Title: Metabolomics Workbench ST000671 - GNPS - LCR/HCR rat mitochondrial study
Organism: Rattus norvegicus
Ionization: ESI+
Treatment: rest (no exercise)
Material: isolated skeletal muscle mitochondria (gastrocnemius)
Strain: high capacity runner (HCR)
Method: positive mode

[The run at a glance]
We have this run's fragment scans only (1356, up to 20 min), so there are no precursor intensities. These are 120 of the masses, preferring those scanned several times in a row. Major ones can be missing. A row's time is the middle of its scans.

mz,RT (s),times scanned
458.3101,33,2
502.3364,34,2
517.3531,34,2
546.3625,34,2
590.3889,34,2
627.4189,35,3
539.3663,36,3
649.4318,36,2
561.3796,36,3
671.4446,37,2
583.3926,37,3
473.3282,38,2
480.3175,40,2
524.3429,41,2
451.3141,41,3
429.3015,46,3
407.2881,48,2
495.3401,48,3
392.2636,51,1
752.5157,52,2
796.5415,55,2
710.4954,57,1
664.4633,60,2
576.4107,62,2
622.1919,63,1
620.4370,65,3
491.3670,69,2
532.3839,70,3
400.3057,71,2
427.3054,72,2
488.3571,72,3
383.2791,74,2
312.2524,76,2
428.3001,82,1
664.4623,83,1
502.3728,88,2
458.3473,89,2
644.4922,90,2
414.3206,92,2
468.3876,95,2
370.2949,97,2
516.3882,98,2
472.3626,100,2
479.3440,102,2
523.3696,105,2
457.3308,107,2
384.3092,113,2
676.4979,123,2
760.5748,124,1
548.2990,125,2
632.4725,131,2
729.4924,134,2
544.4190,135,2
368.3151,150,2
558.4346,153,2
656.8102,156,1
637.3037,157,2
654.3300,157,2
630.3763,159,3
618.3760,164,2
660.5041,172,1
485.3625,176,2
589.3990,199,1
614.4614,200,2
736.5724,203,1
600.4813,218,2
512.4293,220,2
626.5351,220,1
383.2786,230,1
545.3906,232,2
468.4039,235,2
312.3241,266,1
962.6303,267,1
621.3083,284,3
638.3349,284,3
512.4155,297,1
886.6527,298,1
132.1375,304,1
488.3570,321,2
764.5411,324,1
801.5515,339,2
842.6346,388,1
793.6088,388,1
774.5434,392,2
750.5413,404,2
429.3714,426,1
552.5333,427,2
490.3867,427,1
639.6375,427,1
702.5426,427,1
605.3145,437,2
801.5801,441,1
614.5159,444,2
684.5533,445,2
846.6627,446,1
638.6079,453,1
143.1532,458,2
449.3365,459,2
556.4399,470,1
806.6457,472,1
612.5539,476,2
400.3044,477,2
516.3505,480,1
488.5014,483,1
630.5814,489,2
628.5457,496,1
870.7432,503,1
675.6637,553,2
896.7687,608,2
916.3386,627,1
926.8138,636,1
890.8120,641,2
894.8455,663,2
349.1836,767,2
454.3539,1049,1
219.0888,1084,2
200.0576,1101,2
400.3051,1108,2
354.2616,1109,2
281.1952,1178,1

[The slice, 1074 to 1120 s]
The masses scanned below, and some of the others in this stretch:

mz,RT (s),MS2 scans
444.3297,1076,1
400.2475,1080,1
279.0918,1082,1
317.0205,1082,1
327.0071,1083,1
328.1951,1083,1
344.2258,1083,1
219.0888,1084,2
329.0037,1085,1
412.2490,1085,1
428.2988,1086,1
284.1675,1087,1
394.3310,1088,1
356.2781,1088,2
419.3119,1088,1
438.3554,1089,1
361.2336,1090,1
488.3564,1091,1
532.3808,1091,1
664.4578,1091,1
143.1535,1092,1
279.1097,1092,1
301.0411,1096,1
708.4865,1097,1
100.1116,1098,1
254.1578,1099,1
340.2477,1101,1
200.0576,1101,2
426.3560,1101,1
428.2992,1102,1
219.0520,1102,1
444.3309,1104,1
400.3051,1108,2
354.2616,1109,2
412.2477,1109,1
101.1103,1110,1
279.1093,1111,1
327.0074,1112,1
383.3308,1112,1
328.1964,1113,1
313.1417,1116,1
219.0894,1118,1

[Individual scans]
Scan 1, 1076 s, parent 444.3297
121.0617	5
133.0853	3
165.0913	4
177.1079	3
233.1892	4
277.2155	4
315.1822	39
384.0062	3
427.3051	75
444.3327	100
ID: [M+NH4]+ of C24H42O6; best candidate, uncertain: CC(C)(C)CC(C)(C)c1ccc(OCCOCCOCCOCCOCCO)cc1. A better scan would help confirm this.
Chance of each structure for C24H42O6 [M+NH4]+: CC(C)(C)CC(C)(C)c1ccc(OCCOCCOCCOCCOCCO)cc1: 0.63; not listed: 0.37
Assigned peaks: 165.0913: C10H13O2+; 233.1892: C16H25O+; 427.3051: C24H43O6+ loss of NH3; 444.3327: C24H46NO6+ (precursor)

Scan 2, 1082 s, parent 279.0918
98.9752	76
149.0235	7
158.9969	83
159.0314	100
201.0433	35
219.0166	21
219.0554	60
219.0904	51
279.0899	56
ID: Reads as metal adduct ion.

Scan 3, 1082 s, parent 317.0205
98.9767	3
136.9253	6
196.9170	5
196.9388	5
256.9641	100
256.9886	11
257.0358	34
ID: Reads as inorganic or metal-containing ion.

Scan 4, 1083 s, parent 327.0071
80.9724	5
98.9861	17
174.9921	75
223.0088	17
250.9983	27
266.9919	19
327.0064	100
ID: Best ion formula, uncertain: C9H19Cl3O4P+. A better scan would help confirm this.

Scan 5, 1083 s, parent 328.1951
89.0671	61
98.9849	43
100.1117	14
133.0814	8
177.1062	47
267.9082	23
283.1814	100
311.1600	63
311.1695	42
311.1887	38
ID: Best ion formula, uncertain: C13H30NO8+. A better scan would help confirm this.

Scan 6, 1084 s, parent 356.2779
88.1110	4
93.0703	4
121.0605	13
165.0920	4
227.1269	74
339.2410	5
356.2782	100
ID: [M+NH4]+ of C20H34O4; a weak lead is CC(C)(C)CC(C)(C)c1ccc(OCCOCCOCCO)cc1 or something close to it.
Chance of each structure for C20H34O4 [M+NH4]+: CC(C)(C)CC(C)(C)c1ccc(OCCOCCOCCO)cc1: 0.36; CCCCCC(C)(C)c1ccc(OCCOCCOCCO)cc1: 0.06; not listed: 0.58
Assigned peaks: 93.0703: C7H9+; 227.1269: C12H19O4+; 356.2782: C20H38NO4+ (precursor)

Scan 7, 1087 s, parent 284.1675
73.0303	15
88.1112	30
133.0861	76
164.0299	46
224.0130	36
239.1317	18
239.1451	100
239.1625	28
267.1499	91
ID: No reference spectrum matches. No confident formula. Neutral losses: CH3NO to 239.1451. Low-mass fragments fit 88.1112 C5H14N+.

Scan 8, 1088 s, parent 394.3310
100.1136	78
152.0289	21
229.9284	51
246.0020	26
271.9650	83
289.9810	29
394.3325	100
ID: Best ion formula, uncertain: C24H44NO3+.

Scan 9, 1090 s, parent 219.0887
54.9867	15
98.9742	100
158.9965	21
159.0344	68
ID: Reads as metal adduct ion.

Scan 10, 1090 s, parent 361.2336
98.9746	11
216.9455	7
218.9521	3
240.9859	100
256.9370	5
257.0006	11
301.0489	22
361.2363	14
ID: Ion formula C20H34NaO4+; adduct and structure open. This ion alone may not settle the call. Much of the strong signal is not assigned to this ion.

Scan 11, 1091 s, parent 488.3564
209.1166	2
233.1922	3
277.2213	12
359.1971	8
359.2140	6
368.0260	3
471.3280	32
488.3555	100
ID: [M+NH4]+ of C26H46O7, probably CC(C)(C)CC(C)(C)c1ccc(OCCOCCOCCOCCOCCOCCO)cc1. A better scan would help confirm this.
Chance of each structure for C26H46O7 [M+NH4]+: CC(C)(C)CC(C)(C)c1ccc(OCCOCCOCCOCCOCCOCCO)cc1: 0.72; not listed: 0.28
Assigned peaks: 209.1166: C12H17O3+; 471.3280: C26H47O7+ loss of NH3; 488.3555: C26H50NO7+ (precursor)

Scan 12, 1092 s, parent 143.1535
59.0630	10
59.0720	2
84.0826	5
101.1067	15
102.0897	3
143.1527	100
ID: Likely formula C8H18N2 ([M+H]+, ion C8H19N2+).

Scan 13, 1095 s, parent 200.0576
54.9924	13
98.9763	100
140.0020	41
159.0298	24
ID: Likely calcium adduct ion: CaC7H14NO3+.

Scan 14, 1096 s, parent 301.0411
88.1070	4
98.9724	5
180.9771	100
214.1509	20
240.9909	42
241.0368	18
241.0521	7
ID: Reads as inorganic or metal-containing ion.

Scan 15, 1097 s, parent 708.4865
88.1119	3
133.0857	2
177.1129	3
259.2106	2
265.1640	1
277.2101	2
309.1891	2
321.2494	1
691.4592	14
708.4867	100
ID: Likely formula C36H66O12 ([M+NH4]+, ion C36H70NO12+).
Assigned peaks: 133.0857: C6H13O3+; 265.1640: C12H25O6+; 309.1891: C14H29O7+; 691.4592: C36H67O12+ loss of NH3; 708.4867: C36H70NO12+ (precursor)

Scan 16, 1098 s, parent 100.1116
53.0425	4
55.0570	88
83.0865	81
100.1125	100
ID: Ion formula C6H14N+; adduct and structure open. A better scan would help confirm this.

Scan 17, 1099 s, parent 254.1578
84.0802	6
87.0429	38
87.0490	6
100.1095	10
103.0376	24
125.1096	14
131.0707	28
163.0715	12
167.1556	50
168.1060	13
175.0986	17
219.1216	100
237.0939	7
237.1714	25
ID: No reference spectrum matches. No confident formula. Neutral losses: H2O + NH3 to 219.1216. Low-mass fragments fit 84.0802 C5H10N+.

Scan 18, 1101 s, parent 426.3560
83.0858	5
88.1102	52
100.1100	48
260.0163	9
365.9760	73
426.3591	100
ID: Best ion formula, uncertain: C25H48NO4+. A better scan would help confirm this.

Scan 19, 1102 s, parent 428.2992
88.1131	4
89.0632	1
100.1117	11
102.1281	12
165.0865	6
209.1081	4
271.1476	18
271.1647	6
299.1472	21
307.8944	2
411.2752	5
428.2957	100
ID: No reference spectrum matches. No confident formula. Low-mass fragments fit 102.1281 C6H16N+, 100.1117 C6H14N+.

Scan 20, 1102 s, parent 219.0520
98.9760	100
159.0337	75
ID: Reads as metal adduct ion.

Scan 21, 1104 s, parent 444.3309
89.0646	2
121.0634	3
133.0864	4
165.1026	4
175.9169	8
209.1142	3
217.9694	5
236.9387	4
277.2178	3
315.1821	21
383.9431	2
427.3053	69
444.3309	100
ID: [M+NH4]+ of C24H42O6; best candidate, uncertain: CC(C)(C)CC(C)(C)c1ccc(OCCOCCOCCOCCOCCO)cc1. A better scan would help confirm this.
Chance of each structure for C24H42O6 [M+NH4]+: CC(C)(C)CC(C)(C)c1ccc(OCCOCCOCCOCCOCCO)cc1: 0.57; CCCCCC(C)(C)c1ccc(OCCOCCOCCOCCOCCO)cc1: 0.04; not listed: 0.39
Assigned peaks: 427.3053: C24H43O6+ loss of NH3; 444.3309: C24H46NO6+ (precursor)

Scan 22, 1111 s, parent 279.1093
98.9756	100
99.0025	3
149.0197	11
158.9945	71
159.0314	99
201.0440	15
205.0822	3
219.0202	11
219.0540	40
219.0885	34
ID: Reads as metal adduct ion.

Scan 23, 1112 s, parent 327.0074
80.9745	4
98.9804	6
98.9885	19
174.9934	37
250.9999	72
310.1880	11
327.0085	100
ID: Best ion formula, uncertain: C9H19Cl3O4P+. This spectrum alone may not be enough to confirm it.

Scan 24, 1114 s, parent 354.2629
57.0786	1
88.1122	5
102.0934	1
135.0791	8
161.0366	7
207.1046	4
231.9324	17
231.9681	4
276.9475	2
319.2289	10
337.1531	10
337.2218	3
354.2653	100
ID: Best ion formula, uncertain: C20H36NO4+. A better scan would help confirm this.

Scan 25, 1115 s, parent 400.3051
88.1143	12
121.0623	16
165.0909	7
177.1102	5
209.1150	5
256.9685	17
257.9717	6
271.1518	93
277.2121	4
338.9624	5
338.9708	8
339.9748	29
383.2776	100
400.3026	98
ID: [M+NH4]+ of C22H38O5; best candidate, uncertain: Triton X-45(n=4), CC(C)(C)CC(C)(C)c1ccc(OCCOCCOCCOCCO)cc1. A better scan would help confirm this.
Chance of each structure for C22H38O5 [M+NH4]+: Triton X-45(n=4), CC(C)(C)CC(C)(C)c1ccc(OCCOCCOCCOCCO)cc1: 0.55; CCCCCC(C)(C)c1ccc(OCCOCCOCCOCCO)cc1: 0.04; not listed: 0.41
Assigned peaks: 165.0909: C10H13O2+; 271.1518: C14H23O5+; 383.2776: C22H39O5+ loss of NH3; 400.3026: C22H42NO5+ (precursor)

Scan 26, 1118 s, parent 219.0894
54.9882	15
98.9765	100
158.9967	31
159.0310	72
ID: Reads as metal adduct ion.

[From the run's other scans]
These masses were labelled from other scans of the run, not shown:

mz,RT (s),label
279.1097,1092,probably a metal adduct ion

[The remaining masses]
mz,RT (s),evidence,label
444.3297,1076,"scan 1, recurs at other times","tentatively CC(C)(C)CC(C)(C)c1ccc(OCCOCCOCCOCCOCCO)cc1, C24H42O6 [M+NH4]+, usually a lab contaminant (perhaps background, or a peak's tail)"
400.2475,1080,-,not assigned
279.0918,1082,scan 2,probably a metal adduct ion
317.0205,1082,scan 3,probably an inorganic or metal-containing ion
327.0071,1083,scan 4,tentatively C9H19Cl3O4P+
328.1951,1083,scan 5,tentatively C13H30NO8+
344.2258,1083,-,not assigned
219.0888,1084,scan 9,probably a metal adduct ion
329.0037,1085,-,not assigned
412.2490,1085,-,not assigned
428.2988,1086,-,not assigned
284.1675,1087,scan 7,not assigned
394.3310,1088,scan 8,tentatively C24H44NO3+
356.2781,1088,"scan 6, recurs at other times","tentatively CC(C)(C)CC(C)(C)c1ccc(OCCOCCOCCO)cc1 or an isomer, C20H34O4 [M+NH4]+, usually a lab contaminant (perhaps background, or a peak's tail)"
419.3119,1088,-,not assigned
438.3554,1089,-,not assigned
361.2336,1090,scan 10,probably C20H34NaO4+ (the spectrum may be mixed)
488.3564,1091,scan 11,"likely CC(C)(C)CC(C)(C)c1ccc(OCCOCCOCCOCCOCCOCCO)cc1, C26H46O7 [M+NH4]+, usually a lab contaminant"
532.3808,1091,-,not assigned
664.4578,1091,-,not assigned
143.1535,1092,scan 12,probably C8H18N2 [M+H]+
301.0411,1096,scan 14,probably an inorganic or metal-containing ion
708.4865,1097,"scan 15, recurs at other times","probably C36H66O12 [M+NH4]+ (perhaps background, or a peak's tail)"
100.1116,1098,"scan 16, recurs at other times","probably C6H14N+ (perhaps background, or a peak's tail)"
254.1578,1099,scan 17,not assigned
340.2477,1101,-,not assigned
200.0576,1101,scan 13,probably a calcium adduct ion
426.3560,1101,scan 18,tentatively C25H48NO4+
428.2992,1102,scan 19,not assigned
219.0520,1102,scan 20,probably a metal adduct ion
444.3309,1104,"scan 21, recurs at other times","tentatively CC(C)(C)CC(C)(C)c1ccc(OCCOCCOCCOCCOCCO)cc1, C24H42O6 [M+NH4]+, usually a lab contaminant (perhaps background, or a peak's tail)"
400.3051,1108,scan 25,"tentatively Triton X-45(n=4), C22H38O5 [M+NH4]+, usually a lab contaminant"
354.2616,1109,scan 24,tentatively C20H36NO4+
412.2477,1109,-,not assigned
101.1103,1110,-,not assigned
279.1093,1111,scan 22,probably a metal adduct ion
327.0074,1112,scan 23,tentatively C9H19Cl3O4P+
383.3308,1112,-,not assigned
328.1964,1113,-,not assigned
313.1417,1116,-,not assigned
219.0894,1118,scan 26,probably a metal adduct ion